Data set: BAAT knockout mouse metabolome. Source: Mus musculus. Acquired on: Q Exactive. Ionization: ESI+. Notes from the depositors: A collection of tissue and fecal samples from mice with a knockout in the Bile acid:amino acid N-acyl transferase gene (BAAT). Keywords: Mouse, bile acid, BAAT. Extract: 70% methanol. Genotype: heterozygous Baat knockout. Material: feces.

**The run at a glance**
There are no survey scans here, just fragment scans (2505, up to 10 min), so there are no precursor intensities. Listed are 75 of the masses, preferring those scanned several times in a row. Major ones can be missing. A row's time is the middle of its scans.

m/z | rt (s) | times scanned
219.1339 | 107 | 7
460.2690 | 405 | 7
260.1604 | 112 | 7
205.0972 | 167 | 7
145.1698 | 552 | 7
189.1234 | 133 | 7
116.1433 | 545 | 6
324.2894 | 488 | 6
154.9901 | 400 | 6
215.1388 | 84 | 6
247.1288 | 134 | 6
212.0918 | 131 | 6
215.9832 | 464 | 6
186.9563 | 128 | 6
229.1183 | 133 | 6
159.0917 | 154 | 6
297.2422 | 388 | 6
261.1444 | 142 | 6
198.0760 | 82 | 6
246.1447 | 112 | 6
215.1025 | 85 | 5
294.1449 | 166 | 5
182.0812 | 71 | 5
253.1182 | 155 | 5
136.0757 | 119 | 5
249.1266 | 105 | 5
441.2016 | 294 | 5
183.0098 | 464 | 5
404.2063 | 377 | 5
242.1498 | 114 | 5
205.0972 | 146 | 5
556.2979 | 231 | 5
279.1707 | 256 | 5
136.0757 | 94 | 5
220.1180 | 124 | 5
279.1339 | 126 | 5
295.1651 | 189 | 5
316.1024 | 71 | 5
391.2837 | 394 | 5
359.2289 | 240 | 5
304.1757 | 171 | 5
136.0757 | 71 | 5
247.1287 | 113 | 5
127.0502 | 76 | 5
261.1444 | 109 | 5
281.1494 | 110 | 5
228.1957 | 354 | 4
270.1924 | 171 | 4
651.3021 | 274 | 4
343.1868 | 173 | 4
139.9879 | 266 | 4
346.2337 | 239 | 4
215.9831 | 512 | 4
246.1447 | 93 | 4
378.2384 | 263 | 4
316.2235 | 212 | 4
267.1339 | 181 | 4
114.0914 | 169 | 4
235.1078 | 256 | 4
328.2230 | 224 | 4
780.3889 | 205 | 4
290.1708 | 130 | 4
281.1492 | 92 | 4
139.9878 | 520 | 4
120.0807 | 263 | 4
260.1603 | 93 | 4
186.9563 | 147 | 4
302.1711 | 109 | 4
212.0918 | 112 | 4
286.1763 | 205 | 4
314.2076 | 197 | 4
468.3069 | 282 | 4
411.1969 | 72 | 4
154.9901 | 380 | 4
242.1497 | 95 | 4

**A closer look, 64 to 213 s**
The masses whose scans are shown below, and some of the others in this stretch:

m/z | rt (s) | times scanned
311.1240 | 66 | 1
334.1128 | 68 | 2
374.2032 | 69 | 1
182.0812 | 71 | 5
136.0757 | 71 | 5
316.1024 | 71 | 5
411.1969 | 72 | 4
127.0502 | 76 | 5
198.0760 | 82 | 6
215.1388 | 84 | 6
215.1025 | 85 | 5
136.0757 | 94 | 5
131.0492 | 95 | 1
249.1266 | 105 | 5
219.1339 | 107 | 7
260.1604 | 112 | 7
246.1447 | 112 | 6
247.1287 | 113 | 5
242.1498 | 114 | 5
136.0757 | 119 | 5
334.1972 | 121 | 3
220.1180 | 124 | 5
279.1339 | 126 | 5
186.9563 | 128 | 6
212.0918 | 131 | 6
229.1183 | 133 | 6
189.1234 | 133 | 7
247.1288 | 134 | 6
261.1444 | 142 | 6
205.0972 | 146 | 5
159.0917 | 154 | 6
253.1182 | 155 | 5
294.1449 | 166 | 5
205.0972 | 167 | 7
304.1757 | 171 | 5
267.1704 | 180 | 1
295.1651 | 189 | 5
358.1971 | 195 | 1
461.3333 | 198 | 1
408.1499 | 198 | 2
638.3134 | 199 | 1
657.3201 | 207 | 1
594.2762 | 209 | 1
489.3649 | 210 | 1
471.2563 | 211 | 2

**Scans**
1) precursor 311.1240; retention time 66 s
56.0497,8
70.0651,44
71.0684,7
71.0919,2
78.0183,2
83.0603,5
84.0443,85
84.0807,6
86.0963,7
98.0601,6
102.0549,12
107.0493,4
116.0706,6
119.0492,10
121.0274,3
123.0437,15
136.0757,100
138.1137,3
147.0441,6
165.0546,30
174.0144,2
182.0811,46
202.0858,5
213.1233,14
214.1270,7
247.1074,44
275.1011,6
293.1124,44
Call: Formula C14H18N2O6, ion [M+H]+. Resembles alpha-Glutamyl-Tyrosine (NC(CCC(=O)O)C(O)=NC(Cc1ccc(O)cc1)C(=O)O) but not peak for peak; possibly an isomer.
Assigned peaks: 84.0443 C4H6NO+ | 102.0549 C4H8NO2+ | 136.0757 C8H10NO+ | 165.0546 C9H9O3+ | 182.0811 C9H12NO3+ | 202.0858 C12H12NO2+ | 247.1074 C13H15N2O3+ (loss of CH2O2 + H2O) | 293.1124 C14H17N2O5+ (loss of H2O)

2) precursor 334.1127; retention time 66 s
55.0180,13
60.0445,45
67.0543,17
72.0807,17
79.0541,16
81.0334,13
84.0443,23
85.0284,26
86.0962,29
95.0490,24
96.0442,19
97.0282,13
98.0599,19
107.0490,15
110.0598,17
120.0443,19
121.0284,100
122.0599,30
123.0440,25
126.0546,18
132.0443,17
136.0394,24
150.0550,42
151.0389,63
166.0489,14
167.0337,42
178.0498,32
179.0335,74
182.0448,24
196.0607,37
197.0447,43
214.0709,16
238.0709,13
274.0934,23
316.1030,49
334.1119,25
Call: The ion is C13H20NO9+.
Structure candidates, most likely first: 5-N-Acetyl-9-O-acetyl-2-deoxy-2,3-didehydro-neuraminic acid, CC(=O)NC1C(O)C=C(C(=O)O)OC1C(O)C(O)COC(C)=O as [M+H]+, p=0.15 | N-Acetyl-9-O-acetylneuraminic acid, CC(=O)NC1C(O)CC(O)(C(=O)O)OC1C(O)C(O)COC(C)=O as [M+H-H2O]+, p=0.10 | CC(=O)NC1C(O)CC2(OC(C)=O)OC1C(C(O)CO)OC2=O as [M+H]+, p=0.05 | CC(=O)NC1C(O)CC2(O)OC1C(C(O)COC(C)=O)OC2=O as [M+H]+, p=0.03 | something else, p=0.67
Assigned peaks: 55.0180 C3H3O+ | 60.0445 C2H6NO+ | 67.0543 C5H7+ | 72.0807 C4H10N+ | 79.0541 C6H7+ | 81.0334 C5H5O+ | 84.0443 C4H6NO+ | 85.0284 C4H5O2+ | 86.0962 C5H12N+ | 95.0490 C6H7O+ | 96.0442 C5H6NO+ | 97.0282 C5H5O2+ | 98.0599 C5H8NO+ | 107.0490 C7H7O+ | 110.0598 C6H8NO+ | 120.0443 C7H6NO+ | 121.0284 C7H5O2+ | 122.0599 C7H8NO+ | 123.0440 C7H7O2+ | 126.0546 C6H8NO2+ | 132.0443 C8H6NO+ | 136.0394 C7H6NO2+ | 150.0550 C8H8NO2+ | 151.0389 C8H7O3+ | 166.0489 C8H8NO3+ | 167.0337 C8H7O4+ | 178.0498 C9H8NO3+ | 179.0335 C9H7O4+ | 182.0448 C8H8NO4+ | 196.0607 C9H10NO4+ | 197.0447 C9H9O5+ | 214.0709 C9H12NO5+ | 238.0709 C11H12NO5+ | 316.1030 C13H18NO8+ (loss of H2O) | 334.1119 precursor

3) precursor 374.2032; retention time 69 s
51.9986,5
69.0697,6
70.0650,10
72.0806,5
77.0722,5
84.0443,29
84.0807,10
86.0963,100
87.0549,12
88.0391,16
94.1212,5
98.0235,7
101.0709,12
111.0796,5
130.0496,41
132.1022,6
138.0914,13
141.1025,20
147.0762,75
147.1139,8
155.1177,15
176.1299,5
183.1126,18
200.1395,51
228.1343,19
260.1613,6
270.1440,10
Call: Ion C15H28N5O6+, likely [M+H]+ of C15H27N5O6; structure open.
Structure candidates for C15H27N5O6 [M+H]+, most likely first: Asn-Leu-Gln, CC(C)CC(NC(=O)C(N)CC(N)=O)C(=O)NC(CCC(N)=O)C(=O)O, p=0.05 | Asn-Ile-Gln, CCC(C)C(NC(=O)C(N)CC(N)=O)C(=O)NC(CCC(N)=O)C(=O)O, p=0.05 | something else, p=0.90
Assigned peaks: 69.0697 C5H9+ | 70.0650 C4H8N+ | 72.0806 C4H10N+ | 84.0443 C4H6NO+ | 84.0807 C5H10N+ | 86.0963 C5H12N+ | 87.0549 C3H7N2O+ | 88.0391 C3H6NO2+ | 98.0235 C4H4NO2+ | 101.0709 C4H9N2O+ | 111.0796 C7H11O+ | 130.0496 C5H8NO3+ | 132.1022 C6H14NO2+ | 138.0914 C8H12NO+ | 141.1025 C7H13N2O+ | 147.0762 C5H11N2O3+ | 155.1177 C8H15N2O+ | 183.1126 C9H15N2O2+ | 200.1395 C9H18N3O2+ | 228.1343 C10H18N3O3+ | 270.1440 C12H20N3O4+

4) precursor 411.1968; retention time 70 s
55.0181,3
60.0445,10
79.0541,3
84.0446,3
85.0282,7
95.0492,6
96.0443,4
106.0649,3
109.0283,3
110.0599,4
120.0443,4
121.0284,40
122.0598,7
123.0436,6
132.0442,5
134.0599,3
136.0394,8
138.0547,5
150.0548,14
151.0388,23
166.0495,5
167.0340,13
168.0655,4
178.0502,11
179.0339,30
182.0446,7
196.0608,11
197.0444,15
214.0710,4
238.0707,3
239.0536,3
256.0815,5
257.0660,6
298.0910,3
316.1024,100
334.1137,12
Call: Ion C16H31N2O10+, likely [M+NH4]+ of C16H27NO10; structure open.
Assigned peaks: 60.0445 C2H6NO+ | 85.0282 C4H5O2+ | 95.0492 C6H7O+ | 110.0599 C6H8NO+ | 120.0443 C7H6NO+ | 121.0284 C7H5O2+ | 122.0598 C7H8NO+ | 123.0436 C7H7O2+ | 132.0442 C8H6NO+ | 136.0394 C7H6NO2+ | 138.0547 C7H8NO2+ | 150.0548 C8H8NO2+ | 151.0388 C8H7O3+ | 166.0495 C8H8NO3+ | 167.0340 C8H7O4+ | 168.0655 C8H10NO3+ | 178.0502 C9H8NO3+ | 179.0339 C9H7O4+ | 182.0446 C8H8NO4+ | 196.0608 C9H10NO4+ | 197.0444 C9H9O5+ | 316.1024 C13H18NO8+ | 334.1137 C13H20NO9+

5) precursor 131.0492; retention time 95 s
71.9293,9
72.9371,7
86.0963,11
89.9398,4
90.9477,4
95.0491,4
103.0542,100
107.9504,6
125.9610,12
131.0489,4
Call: Putatively Cinnamic acid (C9H8O2, [M+H-H2O]+): O=C(O)C=Cc1ccccc1.
Assigned peaks: 103.0542 C8H7+ (loss of CO) | 131.0489 precursor

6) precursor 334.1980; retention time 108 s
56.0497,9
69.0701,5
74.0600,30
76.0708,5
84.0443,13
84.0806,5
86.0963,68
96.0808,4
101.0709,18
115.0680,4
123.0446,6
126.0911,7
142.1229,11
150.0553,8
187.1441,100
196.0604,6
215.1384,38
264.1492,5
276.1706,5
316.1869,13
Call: Ion C14H28N3O6+, likely [M+H]+ of C14H27N3O6; structure open.
Structure candidates for C14H27N3O6 [M+H]+, most likely first: Thr-Leu-Thr, CC(C)CC(NC(=O)C(N)C(C)O)C(=O)NC(C(=O)O)C(C)O, p=0.19 | Thr-Ile-Thr, CCC(C)C(NC(=O)C(N)C(C)O)C(=O)NC(C(=O)O)C(C)O, p=0.11 | something else, p=0.70
Assigned peaks: 56.0497 C3H6N+ | 69.0701 C5H9+ | 74.0600 C3H8NO+ | 84.0443 C4H6NO+ | 84.0806 C5H10N+ | 86.0963 C5H12N+ | 96.0808 C6H10N+ | 101.0709 C4H9N2O+ | 123.0446 C7H7O2+ | 126.0911 C7H12NO+ | 142.1229 C8H16NO+ | 150.0553 C8H8NO2+ | 187.1441 C9H19N2O2+ | 215.1384 C10H19N2O3+ | 316.1869 C14H26N3O5+ (loss of H2O)

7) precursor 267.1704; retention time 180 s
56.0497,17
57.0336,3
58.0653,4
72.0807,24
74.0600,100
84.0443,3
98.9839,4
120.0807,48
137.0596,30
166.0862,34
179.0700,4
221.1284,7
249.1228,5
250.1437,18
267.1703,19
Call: [M+H]+ of C14H22N2O3; best candidate, uncertain: COc1cc(CCC(=O)NCCCCN)ccc1O. Likely class: Phenols.
Structure candidates for C14H22N2O3 [M+H]+, most likely first: COc1cc(CCC(=O)NCCCCN)ccc1O, p=0.53 | COc1ccc(CCC(=O)NCCCCN)cc1O (in silico), p=0.03 | something else, p=0.44
Assigned peaks: 56.0497 C3H6N+ | 72.0807 C4H10N+ | 74.0600 C3H8NO+ | 120.0807 C8H10N+ | 137.0596 C8H9O2+ | 166.0862 C9H12NO2+ | 179.0700 C10H11O3+ (loss of C4H12N2) | 221.1284 C12H17N2O2+ (loss of C2H6O) | 250.1437 C14H20NO3+ (loss of NH3) | 267.1703 precursor

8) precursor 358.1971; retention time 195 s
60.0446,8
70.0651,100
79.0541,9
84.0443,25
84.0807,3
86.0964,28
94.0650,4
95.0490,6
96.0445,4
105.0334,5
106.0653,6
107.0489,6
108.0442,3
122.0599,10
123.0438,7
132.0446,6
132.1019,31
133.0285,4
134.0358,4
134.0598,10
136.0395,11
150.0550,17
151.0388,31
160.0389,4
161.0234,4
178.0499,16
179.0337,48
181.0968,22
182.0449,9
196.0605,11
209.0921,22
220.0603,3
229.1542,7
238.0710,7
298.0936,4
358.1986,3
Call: Ion C16H28N3O6+, likely [M+H]+ of C16H27N3O6; structure open.
Structure candidates for C16H27N3O6 [M+H]+, most likely first: Glu-Pro-Ile, CCC(C)C(NC(=O)C1CCCN1C(=O)C(N)CCC(=O)O)C(=O)O, p=0.15 | Glu-Pro-Leu, CC(C)CC(NC(=O)C1CCCN1C(=O)C(N)CCC(=O)O)C(=O)O, p=0.08 | Glu-Ile-Pro, CCC(C)C(NC(=O)C(N)CCC(=O)O)C(=O)N1CCCC1C(=O)O, p=0.06 | something else, p=0.71
Assigned peaks: 60.0446 C2H6NO+ | 70.0651 C4H8N+ | 79.0541 C6H7+ | 84.0443 C4H6NO+ | 86.0964 C5H12N+ | 95.0490 C6H7O+ | 105.0334 C7H5O+ | 106.0653 C7H8N+ | 107.0489 C7H7O+ | 122.0599 C7H8NO+ | 123.0438 C7H7O2+ | 132.0446 C8H6NO+ | 132.1019 C6H14NO2+ | 134.0598 C8H8NO+ | 136.0395 C7H6NO2+ | 150.0550 C8H8NO2+ | 151.0388 C8H7O3+ | 178.0499 C9H8NO3+ | 179.0337 C9H7O4+ | 181.0968 C9H13N2O2+ | 182.0449 C8H8NO4+ | 196.0605 C9H10NO4+ | 209.0921 C10H13N2O3+ | 229.1542 C11H21N2O3+ | 358.1986 precursor

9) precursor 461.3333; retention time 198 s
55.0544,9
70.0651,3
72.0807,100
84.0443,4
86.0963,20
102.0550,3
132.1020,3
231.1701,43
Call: The ion is C22H45N4O6+.
Structure candidates for C11H22N2O3 [2M+H]+, most likely first: ValylIsoleucine, CCC(C)C(NC(=O)C(N)C(C)C)C(=O)O, p=0.19 | Valylleucine, CC(C)CC(NC(=O)C(N)C(C)C)C(=O)O, p=0.12 | something else, p=0.69
Assigned peaks: 55.0544 C4H7+ | 72.0807 C4H10N+ | 84.0443 C4H6NO+ | 86.0963 C5H12N+ | 231.1701 C11H23N2O3+

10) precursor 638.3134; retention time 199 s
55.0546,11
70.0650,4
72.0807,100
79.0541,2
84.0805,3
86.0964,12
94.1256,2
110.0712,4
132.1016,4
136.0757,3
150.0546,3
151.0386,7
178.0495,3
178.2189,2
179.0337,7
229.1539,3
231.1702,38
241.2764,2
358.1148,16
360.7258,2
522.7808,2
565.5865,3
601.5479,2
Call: Small ions: 86.0964 C5H12N+, 72.0807 C4H10N+, 55.0546 C4H7+.

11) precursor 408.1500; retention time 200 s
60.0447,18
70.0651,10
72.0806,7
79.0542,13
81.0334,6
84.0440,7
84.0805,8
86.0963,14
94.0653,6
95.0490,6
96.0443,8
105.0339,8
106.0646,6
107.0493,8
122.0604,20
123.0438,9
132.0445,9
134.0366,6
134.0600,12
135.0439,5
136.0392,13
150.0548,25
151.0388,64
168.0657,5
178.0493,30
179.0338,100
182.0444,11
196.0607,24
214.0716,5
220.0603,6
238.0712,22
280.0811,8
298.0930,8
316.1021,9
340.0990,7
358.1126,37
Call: The ion is C16H26NO11+.
Assigned peaks: 60.0447 C2H6NO+ | 70.0651 C4H8N+ | 72.0806 C4H10N+ | 79.0542 C6H7+ | 81.0334 C5H5O+ | 84.0440 C4H6NO+ | 84.0805 C5H10N+ | 86.0963 C5H12N+ | 94.0653 C6H8N+ | 95.0490 C6H7O+ | 96.0443 C5H6NO+ | 105.0339 C7H5O+ | 106.0646 C7H8N+ | 107.0493 C7H7O+ | 122.0604 C7H8NO+ | 123.0438 C7H7O2+ | 132.0445 C8H6NO+ | 134.0600 C8H8NO+ | 135.0439 C8H7O2+ | 136.0392 C7H6NO2+ | 150.0548 C8H8NO2+ | 151.0388 C8H7O3+ | 168.0657 C8H10NO3+ | 178.0493 C9H8NO3+ | 179.0338 C9H7O4+ | 182.0444 C8H8NO4+ | 196.0607 C9H10NO4+ | 214.0716 C9H12NO5+ | 220.0603 C11H10NO4+ | 280.0811 C13H14NO6+ | 316.1021 C13H18NO8+ (loss of C3H8O3) | 358.1126 C15H20NO9+

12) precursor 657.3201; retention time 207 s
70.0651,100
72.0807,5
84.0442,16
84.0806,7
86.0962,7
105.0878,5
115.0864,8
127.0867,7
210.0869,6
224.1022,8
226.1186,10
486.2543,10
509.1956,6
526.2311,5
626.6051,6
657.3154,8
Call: Ion C27H45N8O11+, likely [M+H]+ of C27H44N8O11; structure open. Likely class: Polypeptides.
Assigned peaks: 70.0651 C4H8N+ | 72.0807 C4H10N+ | 84.0442 C4H6NO+ | 84.0806 C5H10N+ | 86.0962 C5H12N+ | 115.0864 C5H11N2O+ | 127.0867 C6H11N2O+ | 210.0869 C9H12N3O3+ | 224.1022 C10H14N3O3+ | 226.1186 C10H16N3O3+ | 509.1956 C16H29N8O11+ | 657.3154 precursor

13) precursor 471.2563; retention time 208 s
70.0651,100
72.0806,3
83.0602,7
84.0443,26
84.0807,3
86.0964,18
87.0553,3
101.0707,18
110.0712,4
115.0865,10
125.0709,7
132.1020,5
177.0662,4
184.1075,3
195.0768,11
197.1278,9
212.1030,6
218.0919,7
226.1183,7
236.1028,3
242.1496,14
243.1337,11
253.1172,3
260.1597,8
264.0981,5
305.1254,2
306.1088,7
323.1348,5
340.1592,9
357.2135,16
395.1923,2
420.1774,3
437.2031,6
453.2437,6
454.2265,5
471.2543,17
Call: Ion C20H35N6O7+, likely [M+H]+ of C20H34N6O7; structure open.
Structure candidates for C20H34N6O7 [M+H]+, most likely first: CC(C)CC(NC(=O)C(CCC(N)=O)NC(=O)C1CCCN1C(=O)C(N)CC(N)=O)C(=O)O (in silico), p=0.09 | CCC(C)C(NC(=O)C(CCC(N)=O)NC(=O)C1CCCN1C(=O)C(N)CC(N)=O)C(=O)O (in silico), p=0.04 | something else, p=0.87
Assigned peaks: 70.0651 C4H8N+ | 83.0602 C4H7N2+ | 84.0443 C4H6NO+ | 86.0964 C5H12N+ | 101.0707 C4H9N2O+ | 115.0865 C5H11N2O+ | 125.0709 C6H9N2O+ | 132.1020 C6H14NO2+ | 195.0768 C9H11N2O3+ | 197.1278 C10H17N2O2+ | 212.1030 C9H14N3O3+ | 218.0919 C11H12N3O2+ | 226.1183 C10H16N3O3+ | 242.1496 C11H20N3O3+ | 243.1337 C11H19N2O4+ | 260.1597 C11H22N3O4+ | 264.0981 C12H14N3O4+ | 323.1348 C14H19N4O5+ | 357.2135 C16H29N4O5+ | 453.2437 C20H33N6O6+ (loss of H2O) | 471.2543 precursor

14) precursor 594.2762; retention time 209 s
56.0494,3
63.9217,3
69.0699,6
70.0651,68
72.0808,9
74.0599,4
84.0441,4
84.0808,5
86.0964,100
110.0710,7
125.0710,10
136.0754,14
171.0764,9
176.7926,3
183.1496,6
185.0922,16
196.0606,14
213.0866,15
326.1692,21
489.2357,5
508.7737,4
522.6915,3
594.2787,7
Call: Ion C27H40N5O10+, likely [M+H]+ of C27H39N5O10; structure open. Likely class: Polypeptides.
Structure candidates for C27H39N5O10 [M+H]+, most likely first: CCC(C)C(NC(=O)C1CCCN1C(=O)C(N)CC(=O)O)C(=O)NC(Cc1ccc(O)cc1)C(=O)NC(CO)C(=O)O (in silico), p=0.19 | something else, p=0.81
Assigned peaks: 69.0699 C5H9+ | 70.0651 C4H8N+ | 72.0808 C4H10N+ | 74.0599 C3H8NO+ | 84.0808 C5H10N+ | 86.0964 C5H12N+ | 110.0710 C5H8N3+ | 125.0710 C6H9N2O+ | 136.0754 C8H10NO+ | 171.0764 C7H11N2O3+ | 183.1496 C10H19N2O+ | 185.0922 C8H13N2O3+ | 213.0866 C9H13N2O4+ | 594.2787 precursor

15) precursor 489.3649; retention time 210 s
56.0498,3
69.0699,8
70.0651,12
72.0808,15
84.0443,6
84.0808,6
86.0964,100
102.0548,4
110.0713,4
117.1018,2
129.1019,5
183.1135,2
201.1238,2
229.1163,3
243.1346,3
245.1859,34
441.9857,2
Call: The ion is C24H49N4O6+. Likely class: Carboxylic acids and derivatives.
Structure candidates for C12H24N2O3 [2M+H]+, most likely first: H-Leu-Ile-OH, CCC(C)C(NC(=O)C(N)CC(C)C)C(=O)O, p=0.27 | Leucylleucine, CC(C)CC(N)C(=O)NC(CC(C)C)C(=O)O, p=0.13 | Isoleucylisoleucine, CCC(C)C(N)C(=O)NC(C(=O)O)C(C)CC, p=0.11 | H-Ile-Leu-OH, CCC(C)C(N)C(=O)NC(CC(C)C)C(=O)O, p=0.09 | something else, p=0.40
Assigned peaks: 69.0699 C5H9+ | 70.0651 C4H8N+ | 72.0808 C4H10N+ | 84.0443 C4H6NO+ | 84.0808 C5H10N+ | 86.0964 C5H12N+ | 110.0713 C5H8N3+ | 129.1019 C6H13N2O+ | 245.1859 C12H25N2O3+

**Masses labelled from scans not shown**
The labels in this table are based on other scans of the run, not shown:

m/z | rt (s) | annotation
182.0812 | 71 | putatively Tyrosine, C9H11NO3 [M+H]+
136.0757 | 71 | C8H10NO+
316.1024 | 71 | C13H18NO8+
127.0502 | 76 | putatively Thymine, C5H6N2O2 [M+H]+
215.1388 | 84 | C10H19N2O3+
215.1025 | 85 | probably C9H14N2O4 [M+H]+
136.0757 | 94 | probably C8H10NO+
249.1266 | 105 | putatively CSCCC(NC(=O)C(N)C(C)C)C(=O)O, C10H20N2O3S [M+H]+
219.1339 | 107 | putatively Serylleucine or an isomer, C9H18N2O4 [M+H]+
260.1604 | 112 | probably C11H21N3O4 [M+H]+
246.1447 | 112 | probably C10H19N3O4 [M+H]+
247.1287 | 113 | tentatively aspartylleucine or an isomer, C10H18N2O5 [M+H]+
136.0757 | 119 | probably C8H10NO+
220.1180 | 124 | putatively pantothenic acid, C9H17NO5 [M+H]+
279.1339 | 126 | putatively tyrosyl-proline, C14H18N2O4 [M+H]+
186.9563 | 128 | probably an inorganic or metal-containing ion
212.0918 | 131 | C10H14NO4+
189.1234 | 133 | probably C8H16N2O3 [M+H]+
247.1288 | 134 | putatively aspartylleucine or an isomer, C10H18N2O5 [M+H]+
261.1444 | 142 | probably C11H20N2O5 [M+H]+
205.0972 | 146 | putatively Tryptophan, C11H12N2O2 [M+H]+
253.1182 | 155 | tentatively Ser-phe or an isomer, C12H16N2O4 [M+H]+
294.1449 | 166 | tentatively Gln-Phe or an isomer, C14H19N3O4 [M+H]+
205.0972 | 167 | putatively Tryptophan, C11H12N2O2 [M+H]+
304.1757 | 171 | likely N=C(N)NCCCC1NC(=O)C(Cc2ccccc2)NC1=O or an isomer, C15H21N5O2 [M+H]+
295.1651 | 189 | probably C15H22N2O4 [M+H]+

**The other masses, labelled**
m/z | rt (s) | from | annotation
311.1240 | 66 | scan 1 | tentatively alpha-Glutamyl-Tyrosine or an isomer, C14H18N2O6 [M+H]+
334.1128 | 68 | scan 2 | C13H20NO9+
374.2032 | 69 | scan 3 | probably C15H27N5O6 [M+H]+
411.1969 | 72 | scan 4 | probably C16H27NO10 [M+NH4]+
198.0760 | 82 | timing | probably [M+H-NH3]+ of the molecule that gives 215.1025 (C9H14N2O4)
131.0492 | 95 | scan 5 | putatively Cinnamic acid, C9H8O2 [M+H-H2O]+
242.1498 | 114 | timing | probably [M+H-H2O]+ of the molecule that gives 260.1604 (C11H21N3O4)
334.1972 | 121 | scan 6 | probably C14H27N3O6 [M+H]+
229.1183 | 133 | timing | probably [M+H-H2O]+ of the molecule that gives 247.1288 (putatively aspartylleucine or an isomer)
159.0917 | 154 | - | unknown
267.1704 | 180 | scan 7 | tentatively COc1cc(CCC(=O)NCCCCN)ccc1O, C14H22N2O3 [M+H]+
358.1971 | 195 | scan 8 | probably C16H27N3O6 [M+H]+
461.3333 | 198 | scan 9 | C22H45N4O6+
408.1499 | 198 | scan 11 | C16H26NO11+
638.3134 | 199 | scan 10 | unknown
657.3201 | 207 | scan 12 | probably C27H44N8O11 [M+H]+
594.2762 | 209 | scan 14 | probably C27H39N5O10 [M+H]+
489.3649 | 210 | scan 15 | C24H49N4O6+
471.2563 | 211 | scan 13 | probably C20H34N6O7 [M+H]+

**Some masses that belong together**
- At 85 s, 2 masses probably come from one molecule, C9H14N2O4: 215.1025 [M+H]+ and 198.0760 [M+H-NH3]+.
- At 112 s, 2 masses probably come from one molecule, C11H21N3O4: 260.1604 [M+H]+ and 242.1498 [M+H-H2O]+.
- At 134 s, 2 masses probably come from one molecule, putatively aspartylleucine or an isomer (C10H18N2O5): 247.1288 [M+H]+ and 229.1183 [M+H-H2O]+.